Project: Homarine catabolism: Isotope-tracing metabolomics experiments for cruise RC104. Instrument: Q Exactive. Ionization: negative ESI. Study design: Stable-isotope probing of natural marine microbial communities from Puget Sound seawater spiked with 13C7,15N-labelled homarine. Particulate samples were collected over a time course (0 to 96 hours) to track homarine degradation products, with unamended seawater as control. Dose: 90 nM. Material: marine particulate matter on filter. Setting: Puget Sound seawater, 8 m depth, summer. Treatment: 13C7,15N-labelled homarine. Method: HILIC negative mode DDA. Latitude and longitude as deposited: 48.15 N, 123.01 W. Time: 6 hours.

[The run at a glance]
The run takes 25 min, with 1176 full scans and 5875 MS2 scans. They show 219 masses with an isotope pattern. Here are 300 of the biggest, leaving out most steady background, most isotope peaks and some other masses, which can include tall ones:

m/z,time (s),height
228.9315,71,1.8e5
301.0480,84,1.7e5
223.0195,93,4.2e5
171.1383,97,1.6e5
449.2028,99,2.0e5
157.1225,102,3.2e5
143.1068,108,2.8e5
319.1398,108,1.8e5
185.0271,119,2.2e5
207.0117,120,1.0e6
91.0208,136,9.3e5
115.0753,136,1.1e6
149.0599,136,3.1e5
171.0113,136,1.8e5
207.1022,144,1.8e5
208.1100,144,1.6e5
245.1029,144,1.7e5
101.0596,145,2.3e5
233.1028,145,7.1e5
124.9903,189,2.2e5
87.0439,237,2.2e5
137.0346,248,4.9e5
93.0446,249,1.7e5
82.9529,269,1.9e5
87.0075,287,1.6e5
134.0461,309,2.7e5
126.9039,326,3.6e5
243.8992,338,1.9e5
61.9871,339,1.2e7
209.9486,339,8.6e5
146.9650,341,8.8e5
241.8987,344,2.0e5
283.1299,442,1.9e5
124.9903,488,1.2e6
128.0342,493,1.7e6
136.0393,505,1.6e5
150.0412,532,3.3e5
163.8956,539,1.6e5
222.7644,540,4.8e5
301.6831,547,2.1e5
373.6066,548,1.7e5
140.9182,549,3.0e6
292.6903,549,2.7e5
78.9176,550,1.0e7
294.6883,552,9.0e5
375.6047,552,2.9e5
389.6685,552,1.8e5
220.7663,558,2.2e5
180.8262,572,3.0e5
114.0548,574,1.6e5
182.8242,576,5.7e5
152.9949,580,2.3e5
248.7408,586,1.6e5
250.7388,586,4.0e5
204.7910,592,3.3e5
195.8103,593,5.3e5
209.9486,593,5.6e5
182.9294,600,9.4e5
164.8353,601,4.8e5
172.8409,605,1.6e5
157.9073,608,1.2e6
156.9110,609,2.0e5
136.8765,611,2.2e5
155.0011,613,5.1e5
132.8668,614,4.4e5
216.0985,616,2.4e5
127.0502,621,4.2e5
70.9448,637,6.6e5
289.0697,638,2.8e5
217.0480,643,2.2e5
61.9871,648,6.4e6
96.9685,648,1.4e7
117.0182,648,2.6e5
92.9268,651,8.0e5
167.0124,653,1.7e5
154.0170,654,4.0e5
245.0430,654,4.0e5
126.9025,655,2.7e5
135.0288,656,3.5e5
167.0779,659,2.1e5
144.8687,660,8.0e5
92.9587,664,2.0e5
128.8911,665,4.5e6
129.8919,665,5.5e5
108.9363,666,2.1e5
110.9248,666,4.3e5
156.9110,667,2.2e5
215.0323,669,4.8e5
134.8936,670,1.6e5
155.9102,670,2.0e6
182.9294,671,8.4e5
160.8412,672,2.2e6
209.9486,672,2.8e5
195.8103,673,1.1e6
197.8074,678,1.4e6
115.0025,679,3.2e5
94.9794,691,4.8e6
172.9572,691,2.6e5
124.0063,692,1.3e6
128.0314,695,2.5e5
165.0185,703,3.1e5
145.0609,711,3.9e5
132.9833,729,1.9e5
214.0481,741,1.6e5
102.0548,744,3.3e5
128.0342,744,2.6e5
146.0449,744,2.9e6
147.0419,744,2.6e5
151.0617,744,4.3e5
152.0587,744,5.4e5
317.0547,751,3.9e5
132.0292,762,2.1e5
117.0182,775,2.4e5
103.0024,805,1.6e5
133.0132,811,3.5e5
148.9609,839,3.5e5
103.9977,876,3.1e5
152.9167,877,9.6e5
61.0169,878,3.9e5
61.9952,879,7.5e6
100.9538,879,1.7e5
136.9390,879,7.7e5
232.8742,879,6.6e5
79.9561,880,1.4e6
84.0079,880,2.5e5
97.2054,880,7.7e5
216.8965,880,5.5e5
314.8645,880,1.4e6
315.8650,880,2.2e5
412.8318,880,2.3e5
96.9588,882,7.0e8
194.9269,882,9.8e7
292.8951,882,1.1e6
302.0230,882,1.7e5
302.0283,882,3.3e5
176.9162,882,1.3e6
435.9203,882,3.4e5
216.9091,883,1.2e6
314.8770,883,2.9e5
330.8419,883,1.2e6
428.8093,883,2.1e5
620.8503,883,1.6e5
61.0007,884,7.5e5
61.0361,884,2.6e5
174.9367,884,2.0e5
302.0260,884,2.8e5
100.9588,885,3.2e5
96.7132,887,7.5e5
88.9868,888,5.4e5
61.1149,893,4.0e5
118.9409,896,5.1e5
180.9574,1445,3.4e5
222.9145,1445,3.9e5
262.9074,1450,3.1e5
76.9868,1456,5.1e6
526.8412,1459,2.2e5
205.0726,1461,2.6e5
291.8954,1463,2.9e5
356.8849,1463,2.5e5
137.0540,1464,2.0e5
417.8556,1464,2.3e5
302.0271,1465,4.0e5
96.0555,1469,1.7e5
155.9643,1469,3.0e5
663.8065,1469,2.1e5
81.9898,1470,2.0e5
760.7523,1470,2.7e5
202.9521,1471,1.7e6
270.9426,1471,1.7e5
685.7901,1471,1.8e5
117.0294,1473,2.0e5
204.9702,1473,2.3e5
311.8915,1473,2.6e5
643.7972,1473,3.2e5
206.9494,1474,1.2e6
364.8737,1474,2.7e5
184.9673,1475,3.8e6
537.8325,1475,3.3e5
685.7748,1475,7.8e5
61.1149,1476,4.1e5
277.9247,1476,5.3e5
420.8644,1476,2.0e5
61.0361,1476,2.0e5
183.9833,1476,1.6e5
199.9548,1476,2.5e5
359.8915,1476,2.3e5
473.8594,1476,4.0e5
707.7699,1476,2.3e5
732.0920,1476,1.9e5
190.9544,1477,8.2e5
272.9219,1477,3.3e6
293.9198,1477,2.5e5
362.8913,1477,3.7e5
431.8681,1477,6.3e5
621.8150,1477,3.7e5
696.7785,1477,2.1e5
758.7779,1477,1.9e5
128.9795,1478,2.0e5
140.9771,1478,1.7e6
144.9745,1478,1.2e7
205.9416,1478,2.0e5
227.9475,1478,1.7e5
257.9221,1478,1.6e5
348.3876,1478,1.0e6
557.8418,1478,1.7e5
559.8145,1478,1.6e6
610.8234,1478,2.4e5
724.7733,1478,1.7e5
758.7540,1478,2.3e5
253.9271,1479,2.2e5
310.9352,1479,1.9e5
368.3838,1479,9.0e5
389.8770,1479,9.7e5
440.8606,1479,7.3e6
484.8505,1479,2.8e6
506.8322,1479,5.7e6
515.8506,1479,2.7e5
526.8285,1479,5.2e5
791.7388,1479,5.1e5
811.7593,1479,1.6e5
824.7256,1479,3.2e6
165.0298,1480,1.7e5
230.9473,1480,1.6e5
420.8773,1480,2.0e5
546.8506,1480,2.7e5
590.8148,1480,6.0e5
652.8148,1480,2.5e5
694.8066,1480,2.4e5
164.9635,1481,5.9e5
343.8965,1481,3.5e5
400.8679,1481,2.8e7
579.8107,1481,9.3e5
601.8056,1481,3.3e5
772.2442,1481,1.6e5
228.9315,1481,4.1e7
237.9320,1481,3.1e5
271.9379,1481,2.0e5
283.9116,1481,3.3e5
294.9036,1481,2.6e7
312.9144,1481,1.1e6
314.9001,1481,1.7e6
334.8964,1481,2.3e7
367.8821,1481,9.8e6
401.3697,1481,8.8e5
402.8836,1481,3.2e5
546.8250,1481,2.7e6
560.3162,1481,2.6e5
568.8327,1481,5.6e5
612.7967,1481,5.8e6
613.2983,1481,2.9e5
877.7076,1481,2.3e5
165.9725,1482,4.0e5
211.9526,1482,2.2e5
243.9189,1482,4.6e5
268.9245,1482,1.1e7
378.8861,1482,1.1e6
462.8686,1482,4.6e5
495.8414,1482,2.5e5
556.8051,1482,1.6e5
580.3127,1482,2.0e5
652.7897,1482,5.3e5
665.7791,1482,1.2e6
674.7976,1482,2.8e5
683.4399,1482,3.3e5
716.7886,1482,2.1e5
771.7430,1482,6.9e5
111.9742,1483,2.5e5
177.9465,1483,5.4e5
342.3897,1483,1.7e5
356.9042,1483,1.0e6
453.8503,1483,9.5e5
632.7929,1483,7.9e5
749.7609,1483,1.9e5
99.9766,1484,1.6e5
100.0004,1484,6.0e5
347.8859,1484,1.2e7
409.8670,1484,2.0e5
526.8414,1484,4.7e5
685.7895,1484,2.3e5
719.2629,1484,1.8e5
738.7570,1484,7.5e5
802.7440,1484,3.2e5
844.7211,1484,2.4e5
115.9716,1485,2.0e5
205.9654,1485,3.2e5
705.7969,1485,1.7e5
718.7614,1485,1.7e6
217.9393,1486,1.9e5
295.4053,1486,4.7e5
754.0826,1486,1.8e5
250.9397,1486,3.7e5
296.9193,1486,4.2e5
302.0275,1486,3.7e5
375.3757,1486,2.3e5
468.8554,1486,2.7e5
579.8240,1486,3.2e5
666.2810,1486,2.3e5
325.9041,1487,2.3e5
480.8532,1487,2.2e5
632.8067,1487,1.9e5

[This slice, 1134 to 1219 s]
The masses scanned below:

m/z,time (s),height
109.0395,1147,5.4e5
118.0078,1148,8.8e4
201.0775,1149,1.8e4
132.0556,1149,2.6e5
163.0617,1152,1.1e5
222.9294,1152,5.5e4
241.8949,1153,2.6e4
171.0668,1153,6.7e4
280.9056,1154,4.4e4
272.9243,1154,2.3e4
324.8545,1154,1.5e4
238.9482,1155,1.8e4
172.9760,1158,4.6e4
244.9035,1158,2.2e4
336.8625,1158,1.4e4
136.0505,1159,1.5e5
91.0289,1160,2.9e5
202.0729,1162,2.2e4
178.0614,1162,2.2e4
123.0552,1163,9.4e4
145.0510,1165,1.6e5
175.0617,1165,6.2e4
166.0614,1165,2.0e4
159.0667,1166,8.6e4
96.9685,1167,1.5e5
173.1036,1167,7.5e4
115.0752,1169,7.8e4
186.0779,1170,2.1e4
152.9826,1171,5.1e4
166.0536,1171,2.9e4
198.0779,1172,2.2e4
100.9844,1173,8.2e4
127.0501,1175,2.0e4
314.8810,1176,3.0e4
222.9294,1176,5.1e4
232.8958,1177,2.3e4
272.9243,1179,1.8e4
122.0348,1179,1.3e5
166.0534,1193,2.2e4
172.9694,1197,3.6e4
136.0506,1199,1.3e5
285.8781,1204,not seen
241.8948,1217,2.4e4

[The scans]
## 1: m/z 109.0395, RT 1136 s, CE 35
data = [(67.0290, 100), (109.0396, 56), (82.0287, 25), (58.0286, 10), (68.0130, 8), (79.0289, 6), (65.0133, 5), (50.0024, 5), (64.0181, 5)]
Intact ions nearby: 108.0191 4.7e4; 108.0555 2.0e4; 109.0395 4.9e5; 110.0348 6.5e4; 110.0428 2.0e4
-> Precursor loses HCN to 82.0287, C2H2O to 67.0290. Small ions: 82.0287 C4H4NO-, 79.0289 C4H3N2-, 68.0130 C3H2NO-, 67.0290 C3H3N2-. Formula: undetermined. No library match.

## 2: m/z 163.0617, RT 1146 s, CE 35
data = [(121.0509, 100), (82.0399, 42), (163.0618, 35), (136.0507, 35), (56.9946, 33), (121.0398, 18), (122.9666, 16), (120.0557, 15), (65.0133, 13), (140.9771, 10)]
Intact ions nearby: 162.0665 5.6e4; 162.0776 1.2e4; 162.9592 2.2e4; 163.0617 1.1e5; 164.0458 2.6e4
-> Tentative composition C7H7N4O-. The call may need more than this one scan.
Fragment ions: 163.0618 C7H7N4O- precursor | 136.0507 C6H6N3O- (loss of HCN) | 121.0509 C5H5N4- (loss of C2H2O) | 121.0398 C6H5N2O- (loss of CH2N2) | 120.0557 C6H6N3- (loss of HNCO) | 82.0399 C3H4N3- (loss of C4H3NO) | 65.0133 C3HN2- (loss of C4H6N2O)

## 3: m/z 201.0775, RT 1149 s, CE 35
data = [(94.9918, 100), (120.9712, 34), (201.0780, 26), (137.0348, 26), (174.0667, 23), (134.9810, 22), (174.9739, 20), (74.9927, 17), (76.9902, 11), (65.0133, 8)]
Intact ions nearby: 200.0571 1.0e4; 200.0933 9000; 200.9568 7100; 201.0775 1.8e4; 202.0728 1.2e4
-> Formula: undetermined. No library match.

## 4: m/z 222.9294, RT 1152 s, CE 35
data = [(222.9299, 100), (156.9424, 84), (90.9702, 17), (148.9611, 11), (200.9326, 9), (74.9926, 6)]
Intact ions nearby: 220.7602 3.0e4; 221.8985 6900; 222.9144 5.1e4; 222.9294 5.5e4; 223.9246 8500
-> Reads as inorganic or metal-containing ion.

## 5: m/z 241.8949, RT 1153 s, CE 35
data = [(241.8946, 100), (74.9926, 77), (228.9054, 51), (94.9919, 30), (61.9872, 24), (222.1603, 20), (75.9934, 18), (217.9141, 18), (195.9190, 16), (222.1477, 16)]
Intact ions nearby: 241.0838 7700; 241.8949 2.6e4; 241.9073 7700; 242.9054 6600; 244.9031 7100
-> Reads as inorganic or metal-containing ion.

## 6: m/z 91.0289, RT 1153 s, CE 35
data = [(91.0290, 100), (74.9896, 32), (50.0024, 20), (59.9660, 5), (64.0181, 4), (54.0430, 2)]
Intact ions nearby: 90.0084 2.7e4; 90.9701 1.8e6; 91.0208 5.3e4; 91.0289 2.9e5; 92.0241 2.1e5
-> Small ions: 64.0181 C4H2N-. Formula: undetermined. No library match. The spectrum may be mixed.

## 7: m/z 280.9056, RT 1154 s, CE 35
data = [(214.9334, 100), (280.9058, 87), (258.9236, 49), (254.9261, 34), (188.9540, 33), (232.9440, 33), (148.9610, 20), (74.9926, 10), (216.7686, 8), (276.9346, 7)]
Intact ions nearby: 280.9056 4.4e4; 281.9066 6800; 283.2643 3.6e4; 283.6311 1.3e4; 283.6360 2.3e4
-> Reads as inorganic or metal-containing ion.

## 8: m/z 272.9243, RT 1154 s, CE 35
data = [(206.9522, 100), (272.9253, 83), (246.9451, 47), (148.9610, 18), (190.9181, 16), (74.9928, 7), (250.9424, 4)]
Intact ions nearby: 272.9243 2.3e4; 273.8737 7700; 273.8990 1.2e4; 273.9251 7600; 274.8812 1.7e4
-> Reads as inorganic or metal-containing ion.

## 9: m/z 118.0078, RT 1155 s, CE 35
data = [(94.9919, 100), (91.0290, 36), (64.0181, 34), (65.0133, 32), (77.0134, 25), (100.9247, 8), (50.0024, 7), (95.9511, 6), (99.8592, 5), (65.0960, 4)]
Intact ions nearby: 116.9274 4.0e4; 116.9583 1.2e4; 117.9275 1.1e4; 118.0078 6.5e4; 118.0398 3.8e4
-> Formula: undetermined. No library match. The spectrum may be mixed.

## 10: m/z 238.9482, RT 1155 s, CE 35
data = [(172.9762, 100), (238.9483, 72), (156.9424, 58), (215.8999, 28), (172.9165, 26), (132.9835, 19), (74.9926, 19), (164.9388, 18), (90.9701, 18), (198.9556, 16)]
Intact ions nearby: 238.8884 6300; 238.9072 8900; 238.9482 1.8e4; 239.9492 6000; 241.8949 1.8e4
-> Reads as inorganic or metal-containing ion.

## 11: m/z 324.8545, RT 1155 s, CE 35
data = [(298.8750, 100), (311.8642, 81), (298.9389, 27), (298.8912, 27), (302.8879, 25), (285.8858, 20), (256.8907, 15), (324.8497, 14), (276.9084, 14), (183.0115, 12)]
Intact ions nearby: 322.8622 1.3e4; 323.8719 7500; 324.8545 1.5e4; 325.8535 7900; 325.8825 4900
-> Reads as inorganic or metal-containing ion.

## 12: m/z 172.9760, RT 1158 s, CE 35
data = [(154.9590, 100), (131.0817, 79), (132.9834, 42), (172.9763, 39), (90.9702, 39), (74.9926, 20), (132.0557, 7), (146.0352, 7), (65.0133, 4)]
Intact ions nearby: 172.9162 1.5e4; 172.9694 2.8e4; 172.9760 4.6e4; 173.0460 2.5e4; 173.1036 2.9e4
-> Formula: undetermined. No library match. The spectrum may be mixed.

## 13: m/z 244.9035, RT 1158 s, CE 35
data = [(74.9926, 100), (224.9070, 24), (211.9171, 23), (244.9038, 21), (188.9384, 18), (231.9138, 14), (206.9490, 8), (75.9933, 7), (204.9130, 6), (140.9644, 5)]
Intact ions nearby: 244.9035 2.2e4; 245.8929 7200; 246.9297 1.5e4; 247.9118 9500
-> Reads as inorganic or metal-containing ion.

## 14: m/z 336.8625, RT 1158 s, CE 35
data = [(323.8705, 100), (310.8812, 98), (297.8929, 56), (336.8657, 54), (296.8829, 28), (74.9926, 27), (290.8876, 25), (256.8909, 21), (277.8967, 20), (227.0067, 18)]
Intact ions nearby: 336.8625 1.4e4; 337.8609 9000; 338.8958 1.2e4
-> Reads as inorganic or metal-containing ion.

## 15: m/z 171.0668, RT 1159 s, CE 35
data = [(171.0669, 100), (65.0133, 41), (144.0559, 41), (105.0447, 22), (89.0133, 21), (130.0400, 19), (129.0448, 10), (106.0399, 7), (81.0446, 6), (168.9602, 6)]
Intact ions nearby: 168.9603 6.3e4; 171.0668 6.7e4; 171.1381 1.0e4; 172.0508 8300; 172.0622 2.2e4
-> Tentative composition C9H7N4-. The call may need more than this one scan.
Fragment ions: 171.0669 C9H7N4- precursor | 144.0559 C8H6N3- (loss of HCN) | 130.0400 C7H4N3- (loss of C2H3N) | 129.0448 C8H5N2- (loss of CH2N2) | 106.0399 C5H4N3- (loss of C4H3N) | 105.0447 C6H5N2- (loss of C3H2N2) | 65.0133 C3HN2-
Candidates for C9H8N4 [M-H]-, with the chance of each: 2-(2-phenylhydrazinyl)propanedinitrile, N#CC(C#N)NNc1ccccc1, p=0.14 | CC(CC(C#N)C#N)C(C#N)C#N (in silico), p=0.05 | 2-ethylpropane-1,1,3,3-tetracarbonitrile, CCC(C(C#N)C#N)C(C#N)C#N, p=0.04 | not listed, p=0.77

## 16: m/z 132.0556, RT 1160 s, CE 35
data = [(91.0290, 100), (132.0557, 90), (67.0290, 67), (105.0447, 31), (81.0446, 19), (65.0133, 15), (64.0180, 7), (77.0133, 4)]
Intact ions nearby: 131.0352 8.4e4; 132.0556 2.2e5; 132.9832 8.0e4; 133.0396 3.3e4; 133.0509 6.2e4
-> Precursor loses HCN to 105.0447. Small ions: 105.0447 C6H5N2-, 91.0290 C5H3N2-, 64.0180 C4H2N-. Formula: undetermined. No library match.

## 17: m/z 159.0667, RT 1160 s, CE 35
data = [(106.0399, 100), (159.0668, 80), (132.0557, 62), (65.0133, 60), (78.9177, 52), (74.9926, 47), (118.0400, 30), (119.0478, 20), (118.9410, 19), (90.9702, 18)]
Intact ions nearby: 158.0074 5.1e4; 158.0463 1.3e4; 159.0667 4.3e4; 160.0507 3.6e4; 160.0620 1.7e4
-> Precursor loses HCN to 132.0557. Small ions: 132.0557 C7H6N3-, 118.0400 C6H4N3-, 106.0399 C5H4N3-. Formula: undetermined. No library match.

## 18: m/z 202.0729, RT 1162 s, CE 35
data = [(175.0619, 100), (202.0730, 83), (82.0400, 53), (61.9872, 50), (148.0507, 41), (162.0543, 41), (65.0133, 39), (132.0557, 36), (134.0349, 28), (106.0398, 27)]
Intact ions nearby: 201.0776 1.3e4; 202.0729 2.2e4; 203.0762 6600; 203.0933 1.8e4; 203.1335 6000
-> Small ions: 132.0557 C7H6N3-, 106.0398 C5H4N3-, 82.0400 C3H4N3-. Formula: undetermined. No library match.

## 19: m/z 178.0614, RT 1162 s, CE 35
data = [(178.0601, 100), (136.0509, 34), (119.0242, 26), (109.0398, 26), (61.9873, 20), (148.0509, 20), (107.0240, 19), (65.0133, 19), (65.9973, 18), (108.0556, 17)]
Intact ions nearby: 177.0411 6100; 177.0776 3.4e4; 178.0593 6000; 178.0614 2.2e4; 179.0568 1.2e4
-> Tentative composition C8H8N3O2-. This scan alone may not settle the call.
Fragment ions: 178.0601 C8H8N3O2- precursor | 148.0509 C7H6N3O- (loss of CH2O) | 136.0509 C6H6N3O- (loss of C2H2O) | 109.0398 C5H5N2O- (loss of C3H3NO) | 108.0556 C5H6N3- (loss of C3H2O2) | 107.0240 C5H3N2O- (loss of C3H5NO) | 65.9973 C3NO- | 65.0133 C3HN2-

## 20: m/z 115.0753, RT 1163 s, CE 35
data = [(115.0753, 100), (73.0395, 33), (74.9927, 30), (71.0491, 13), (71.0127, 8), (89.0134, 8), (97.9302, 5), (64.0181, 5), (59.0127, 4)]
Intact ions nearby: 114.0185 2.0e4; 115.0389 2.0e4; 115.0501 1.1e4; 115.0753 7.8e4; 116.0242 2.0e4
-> Precursor loses C4H8 to 59.0127. Small ions: 73.0395 C2H5N2O-, 71.0127 C3H3O2-, 59.0127 C2H3O2-. Formula: undetermined. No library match.

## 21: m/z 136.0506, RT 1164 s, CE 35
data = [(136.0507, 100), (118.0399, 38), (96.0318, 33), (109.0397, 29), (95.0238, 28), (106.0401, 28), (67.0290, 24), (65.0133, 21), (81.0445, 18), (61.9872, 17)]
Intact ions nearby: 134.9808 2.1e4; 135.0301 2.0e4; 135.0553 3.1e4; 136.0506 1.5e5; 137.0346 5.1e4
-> Precursor loses H2O to 118.0399, HCN to 109.0397, CH2O to 106.0401. Small ions: 118.0399 C6H4N3-, 109.0397 C5H5N2O-, 106.0401 C5H4N3-, 95.0238 C4H3N2O-, 81.0445 C4H5N2-, 67.0290 C3H3N2-. Formula: undetermined. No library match.

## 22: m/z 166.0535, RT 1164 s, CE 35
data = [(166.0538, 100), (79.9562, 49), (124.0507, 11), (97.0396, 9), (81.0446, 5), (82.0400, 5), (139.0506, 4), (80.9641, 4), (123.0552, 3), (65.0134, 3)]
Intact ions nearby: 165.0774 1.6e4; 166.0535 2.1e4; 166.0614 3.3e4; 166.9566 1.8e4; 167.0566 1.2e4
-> Formula: undetermined. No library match. The spectrum may be mixed.

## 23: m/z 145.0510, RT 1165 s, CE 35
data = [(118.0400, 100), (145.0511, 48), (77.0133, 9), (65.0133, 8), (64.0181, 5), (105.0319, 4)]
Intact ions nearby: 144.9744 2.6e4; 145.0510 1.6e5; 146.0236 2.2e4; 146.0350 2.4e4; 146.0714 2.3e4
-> Tentative composition C7H5N4-.
Fragment ions: 145.0511 C7H5N4- precursor | 118.0400 C6H4N3- (loss of HCN) | 77.0133 C4HN2- (loss of C3H4N2) | 65.0133 C3HN2- (loss of C4H4N2) | 64.0181 C4H2N- (loss of C3H3N3)

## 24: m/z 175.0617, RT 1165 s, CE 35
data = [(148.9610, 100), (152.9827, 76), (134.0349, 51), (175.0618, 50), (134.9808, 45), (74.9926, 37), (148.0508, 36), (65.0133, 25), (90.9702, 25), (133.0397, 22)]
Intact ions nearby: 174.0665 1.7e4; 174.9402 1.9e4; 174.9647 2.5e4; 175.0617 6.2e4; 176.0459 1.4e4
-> Tentative composition C7H11O5-. Much of the strong signal is not assigned to this ion.

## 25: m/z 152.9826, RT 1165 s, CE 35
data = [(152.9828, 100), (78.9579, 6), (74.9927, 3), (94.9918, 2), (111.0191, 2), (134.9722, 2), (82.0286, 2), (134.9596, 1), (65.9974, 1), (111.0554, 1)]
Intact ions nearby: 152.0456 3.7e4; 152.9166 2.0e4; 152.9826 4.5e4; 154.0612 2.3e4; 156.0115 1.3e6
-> Formula: undetermined. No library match.

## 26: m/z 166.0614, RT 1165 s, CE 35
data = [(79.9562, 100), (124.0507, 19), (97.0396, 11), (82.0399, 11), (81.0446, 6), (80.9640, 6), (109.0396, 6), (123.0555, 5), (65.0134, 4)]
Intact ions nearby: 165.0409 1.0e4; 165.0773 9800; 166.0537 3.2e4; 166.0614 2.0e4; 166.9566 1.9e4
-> Small ions: 124.0507 C5H6N3O-, 123.0555 C6H7N2O-, 109.0396 C5H5N2O-, 97.0396 C4H5N2O-, 82.0399 C3H4N3-, 81.0446 C4H5N2-. Formula: undetermined. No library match. The spectrum may be mixed.

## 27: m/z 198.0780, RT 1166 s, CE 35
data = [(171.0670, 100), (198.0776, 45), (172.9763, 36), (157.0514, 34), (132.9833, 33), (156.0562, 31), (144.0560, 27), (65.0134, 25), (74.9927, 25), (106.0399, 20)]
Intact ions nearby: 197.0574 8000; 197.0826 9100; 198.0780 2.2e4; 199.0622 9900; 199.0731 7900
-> Small ions: 106.0399 C5H4N3-. Formula: undetermined. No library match.

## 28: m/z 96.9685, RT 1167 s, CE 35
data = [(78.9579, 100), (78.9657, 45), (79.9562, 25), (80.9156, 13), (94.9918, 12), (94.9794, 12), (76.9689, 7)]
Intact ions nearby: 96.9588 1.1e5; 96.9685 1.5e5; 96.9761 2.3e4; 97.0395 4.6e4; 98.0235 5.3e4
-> Reads as inorganic or metal-containing ion. The spectrum may be mixed.

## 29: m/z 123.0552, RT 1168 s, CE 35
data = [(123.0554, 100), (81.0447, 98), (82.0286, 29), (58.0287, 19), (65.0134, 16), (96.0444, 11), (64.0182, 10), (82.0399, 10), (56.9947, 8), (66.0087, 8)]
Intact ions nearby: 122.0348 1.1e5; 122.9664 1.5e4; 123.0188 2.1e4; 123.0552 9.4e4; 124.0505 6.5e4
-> Precursor loses HCN to 96.0444, C2H2O to 81.0447. Small ions: 96.0444 C5H6NO-, 82.0399 C3H4N3-, 82.0286 C4H4NO-, 81.0447 C4H5N2-, 64.0182 C4H2N-. Formula: undetermined. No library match.

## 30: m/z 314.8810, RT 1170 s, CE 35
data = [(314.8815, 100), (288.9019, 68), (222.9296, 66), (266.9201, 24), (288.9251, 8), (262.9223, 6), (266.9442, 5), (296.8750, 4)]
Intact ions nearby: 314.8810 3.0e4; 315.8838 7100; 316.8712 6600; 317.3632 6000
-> Reads as inorganic or metal-containing ion. This scan alone may not settle the call.

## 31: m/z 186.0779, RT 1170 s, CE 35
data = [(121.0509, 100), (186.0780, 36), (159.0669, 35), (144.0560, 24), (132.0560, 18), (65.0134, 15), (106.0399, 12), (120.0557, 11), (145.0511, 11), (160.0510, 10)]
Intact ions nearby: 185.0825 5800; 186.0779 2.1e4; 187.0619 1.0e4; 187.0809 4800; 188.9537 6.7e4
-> Ion C9H8N5-, likely [M-H]- of C9H9N5; structure open. This scan alone may not settle the call.
Fragment ions: 186.0780 C9H8N5- precursor | 159.0669 C8H7N4- (loss of HCN) | 145.0511 C7H5N4- (loss of C2H3N) | 144.0560 C8H6N3- (loss of CH2N2) | 132.0560 C7H6N3- (loss of C2H2N2) | 121.0509 C5H5N4- (loss of C4H3N) | 120.0557 C6H6N3- (loss of C3H2N2) | 106.0399 C5H4N3- (loss of C4H4N2) | 65.0134 C3HN2-

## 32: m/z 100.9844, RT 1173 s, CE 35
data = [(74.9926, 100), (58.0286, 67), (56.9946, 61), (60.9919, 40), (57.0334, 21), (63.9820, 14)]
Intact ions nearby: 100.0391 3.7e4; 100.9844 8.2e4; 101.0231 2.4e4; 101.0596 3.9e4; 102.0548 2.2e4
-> Precursor loses CO2 to 56.9946. Formula: undetermined. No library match. The spectrum may be mixed.

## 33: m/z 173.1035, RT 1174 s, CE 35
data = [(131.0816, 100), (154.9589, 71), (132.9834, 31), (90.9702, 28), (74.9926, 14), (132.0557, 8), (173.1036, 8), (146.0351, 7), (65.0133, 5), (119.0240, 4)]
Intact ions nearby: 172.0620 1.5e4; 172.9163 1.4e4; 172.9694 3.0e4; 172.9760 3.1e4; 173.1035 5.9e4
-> Ion C6H13N4O2-, likely [M-H]- of C6H14N4O2; structure open. Much of the strong signal is not assigned to this ion. The spectrum may be mixed.

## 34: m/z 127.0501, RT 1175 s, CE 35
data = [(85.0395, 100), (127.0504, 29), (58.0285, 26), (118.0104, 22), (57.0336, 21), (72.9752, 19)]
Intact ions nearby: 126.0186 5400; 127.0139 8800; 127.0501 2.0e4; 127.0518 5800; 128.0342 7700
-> Precursor loses C2H2O to 85.0395. Small ions: 85.0395 C3H5N2O-, 57.0336 C3H5O-. Formula: undetermined. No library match.

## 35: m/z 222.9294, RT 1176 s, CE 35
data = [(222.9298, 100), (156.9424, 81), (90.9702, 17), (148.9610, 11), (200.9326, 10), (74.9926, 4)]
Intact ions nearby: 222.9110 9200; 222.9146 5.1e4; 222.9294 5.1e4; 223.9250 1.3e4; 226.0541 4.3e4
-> Reads as inorganic or metal-containing ion. The spectrum may be mixed.

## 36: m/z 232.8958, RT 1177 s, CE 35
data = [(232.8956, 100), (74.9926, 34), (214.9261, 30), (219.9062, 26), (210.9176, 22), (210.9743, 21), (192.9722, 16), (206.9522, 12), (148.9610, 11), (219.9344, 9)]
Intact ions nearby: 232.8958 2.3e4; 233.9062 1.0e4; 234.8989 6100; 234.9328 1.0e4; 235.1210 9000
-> Reads as inorganic or metal-containing ion.

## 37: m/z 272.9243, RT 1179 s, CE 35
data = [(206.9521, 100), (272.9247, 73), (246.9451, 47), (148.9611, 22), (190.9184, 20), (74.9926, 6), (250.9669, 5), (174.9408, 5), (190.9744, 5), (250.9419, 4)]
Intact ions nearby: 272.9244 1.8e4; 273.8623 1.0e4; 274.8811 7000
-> Reads as inorganic or metal-containing ion.

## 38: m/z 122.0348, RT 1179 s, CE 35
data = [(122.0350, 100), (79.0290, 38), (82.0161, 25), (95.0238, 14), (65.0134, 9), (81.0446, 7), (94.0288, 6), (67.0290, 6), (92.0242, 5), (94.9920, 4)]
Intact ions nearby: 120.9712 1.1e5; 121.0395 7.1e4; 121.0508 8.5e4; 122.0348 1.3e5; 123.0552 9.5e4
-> Precursor loses HCN to 95.0238, CH2O to 92.0242, HNCO to 79.0290. Small ions: 95.0238 C4H3N2O-, 94.0288 C5H4NO-, 92.0242 C4H2N3-, 79.0290 C4H3N2-, 67.0290 C3H3N2-. Formula: undetermined. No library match.

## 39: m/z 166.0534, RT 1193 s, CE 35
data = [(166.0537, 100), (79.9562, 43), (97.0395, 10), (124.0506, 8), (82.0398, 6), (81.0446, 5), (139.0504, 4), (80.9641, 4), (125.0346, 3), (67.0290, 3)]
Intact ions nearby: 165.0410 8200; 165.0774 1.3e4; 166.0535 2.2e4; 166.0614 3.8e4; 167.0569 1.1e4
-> Formula: undetermined. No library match. The spectrum may be mixed.

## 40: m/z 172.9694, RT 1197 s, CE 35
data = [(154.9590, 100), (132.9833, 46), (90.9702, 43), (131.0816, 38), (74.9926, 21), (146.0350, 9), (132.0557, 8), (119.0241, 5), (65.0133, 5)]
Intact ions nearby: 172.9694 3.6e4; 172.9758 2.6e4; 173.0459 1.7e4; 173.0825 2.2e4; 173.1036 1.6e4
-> Formula: undetermined. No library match. The spectrum may be mixed.

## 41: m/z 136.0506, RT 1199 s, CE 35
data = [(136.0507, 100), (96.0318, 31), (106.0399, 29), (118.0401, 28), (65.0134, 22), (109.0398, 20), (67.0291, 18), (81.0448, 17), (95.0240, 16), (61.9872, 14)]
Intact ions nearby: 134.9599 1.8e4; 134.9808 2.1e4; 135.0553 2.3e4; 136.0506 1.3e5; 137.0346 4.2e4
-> Composition C6H6N3O-; not identified further.
Fragment ions: 136.0507 C6H6N3O- precursor | 118.0401 C6H4N3- (loss of H2O) | 109.0398 C5H5N2O- (loss of HCN) | 106.0399 C5H4N3- (loss of CH2O) | 96.0318 C4H4N2O-• | 95.0240 C4H3N2O- (loss of C2H3N) | 81.0448 C4H5N2- (loss of C2HNO) | 67.0291 C3H3N2- (loss of C3H3NO) | 65.0134 C3HN2- (loss of C3H5NO)

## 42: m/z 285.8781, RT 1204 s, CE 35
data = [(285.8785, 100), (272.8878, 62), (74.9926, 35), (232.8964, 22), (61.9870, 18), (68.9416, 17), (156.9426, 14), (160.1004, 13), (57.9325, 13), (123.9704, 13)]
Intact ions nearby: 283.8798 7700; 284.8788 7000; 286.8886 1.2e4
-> Reads as inorganic or metal-containing ion.

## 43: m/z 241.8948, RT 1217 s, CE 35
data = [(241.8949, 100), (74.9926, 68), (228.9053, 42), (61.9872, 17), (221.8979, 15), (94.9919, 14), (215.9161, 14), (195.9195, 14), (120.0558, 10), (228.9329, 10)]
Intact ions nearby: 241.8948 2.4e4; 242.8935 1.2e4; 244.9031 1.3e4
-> Reads as inorganic or metal-containing ion.

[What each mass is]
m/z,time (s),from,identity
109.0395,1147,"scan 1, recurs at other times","unknown (perhaps background, or a peak's tail)"
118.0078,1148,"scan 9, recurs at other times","unknown (perhaps background, or a peak's tail)"
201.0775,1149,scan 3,unknown
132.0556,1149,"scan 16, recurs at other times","unknown (perhaps background, or a peak's tail)"
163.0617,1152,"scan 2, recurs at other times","tentatively C7H7N4O- (perhaps background, or a peak's tail)"
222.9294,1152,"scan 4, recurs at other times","probably an inorganic or metal-containing ion (perhaps background, or a peak's tail)"
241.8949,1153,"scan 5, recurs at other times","probably an inorganic or metal-containing ion (perhaps background, or a peak's tail)"
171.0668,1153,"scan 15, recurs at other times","tentatively C9H7N4- (perhaps background, or a peak's tail)"
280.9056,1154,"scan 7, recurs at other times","probably an inorganic or metal-containing ion (perhaps background, or a peak's tail)"
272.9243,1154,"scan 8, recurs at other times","probably an inorganic or metal-containing ion (perhaps background, or a peak's tail)"
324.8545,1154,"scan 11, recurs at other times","probably an inorganic or metal-containing ion (perhaps background, or a peak's tail)"
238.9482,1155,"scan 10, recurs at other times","probably an inorganic or metal-containing ion (perhaps background, or a peak's tail)"
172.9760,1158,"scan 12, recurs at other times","unknown (perhaps background, or a peak's tail)"
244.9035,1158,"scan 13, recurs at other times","probably an inorganic or metal-containing ion (perhaps background, or a peak's tail)"
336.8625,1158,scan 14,probably an inorganic or metal-containing ion
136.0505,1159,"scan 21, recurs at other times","unknown (perhaps background, or a peak's tail)"
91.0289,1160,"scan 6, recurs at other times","unknown (perhaps background, or a peak's tail)"
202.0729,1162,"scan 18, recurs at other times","unknown (perhaps background, or a peak's tail)"
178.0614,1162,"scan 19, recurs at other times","tentatively C8H8N3O2- (perhaps background, or a peak's tail)"
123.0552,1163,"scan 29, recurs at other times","unknown (perhaps background, or a peak's tail)"
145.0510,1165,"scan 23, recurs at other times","tentatively C7H5N4- (perhaps background, or a peak's tail)"
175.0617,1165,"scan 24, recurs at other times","tentatively C7H11O5- (the spectrum may be mixed) (perhaps background, or a peak's tail)"
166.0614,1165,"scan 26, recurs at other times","unknown (perhaps background, or a peak's tail)"
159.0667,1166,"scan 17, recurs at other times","unknown (perhaps background, or a peak's tail)"
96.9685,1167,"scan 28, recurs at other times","probably an inorganic or metal-containing ion (perhaps background, or a peak's tail)"
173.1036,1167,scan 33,probably C6H14N4O2 [M-H]- (the spectrum may be mixed)
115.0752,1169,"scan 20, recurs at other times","unknown (perhaps background, or a peak's tail)"
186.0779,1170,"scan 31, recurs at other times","probably C9H9N5 [M-H]- (perhaps background, or a peak's tail)"
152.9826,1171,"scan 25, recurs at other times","unknown (perhaps background, or a peak's tail)"
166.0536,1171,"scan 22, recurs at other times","unknown (perhaps background, or a peak's tail)"
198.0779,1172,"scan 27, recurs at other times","unknown (perhaps background, or a peak's tail)"
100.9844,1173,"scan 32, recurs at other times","unknown (perhaps background, or a peak's tail)"
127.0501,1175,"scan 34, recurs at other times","unknown (perhaps background, or a peak's tail)"
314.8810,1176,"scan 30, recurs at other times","probably an inorganic or metal-containing ion (perhaps background, or a peak's tail)"
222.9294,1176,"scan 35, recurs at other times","probably an inorganic or metal-containing ion (perhaps background, or a peak's tail)"
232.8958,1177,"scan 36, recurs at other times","probably an inorganic or metal-containing ion (perhaps background, or a peak's tail)"
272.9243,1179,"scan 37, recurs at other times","probably an inorganic or metal-containing ion (perhaps background, or a peak's tail)"
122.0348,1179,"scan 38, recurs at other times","unknown (perhaps background, or a peak's tail)"
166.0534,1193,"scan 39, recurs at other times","unknown (perhaps background, or a peak's tail)"
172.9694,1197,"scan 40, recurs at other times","unknown (perhaps background, or a peak's tail)"
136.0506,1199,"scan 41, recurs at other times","C6H6N3O- (perhaps background, or a peak's tail)"
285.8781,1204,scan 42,"probably an inorganic or metal-containing ion (not in the survey scan, so doubtful)"
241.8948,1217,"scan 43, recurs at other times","probably an inorganic or metal-containing ion (perhaps background, or a peak's tail)"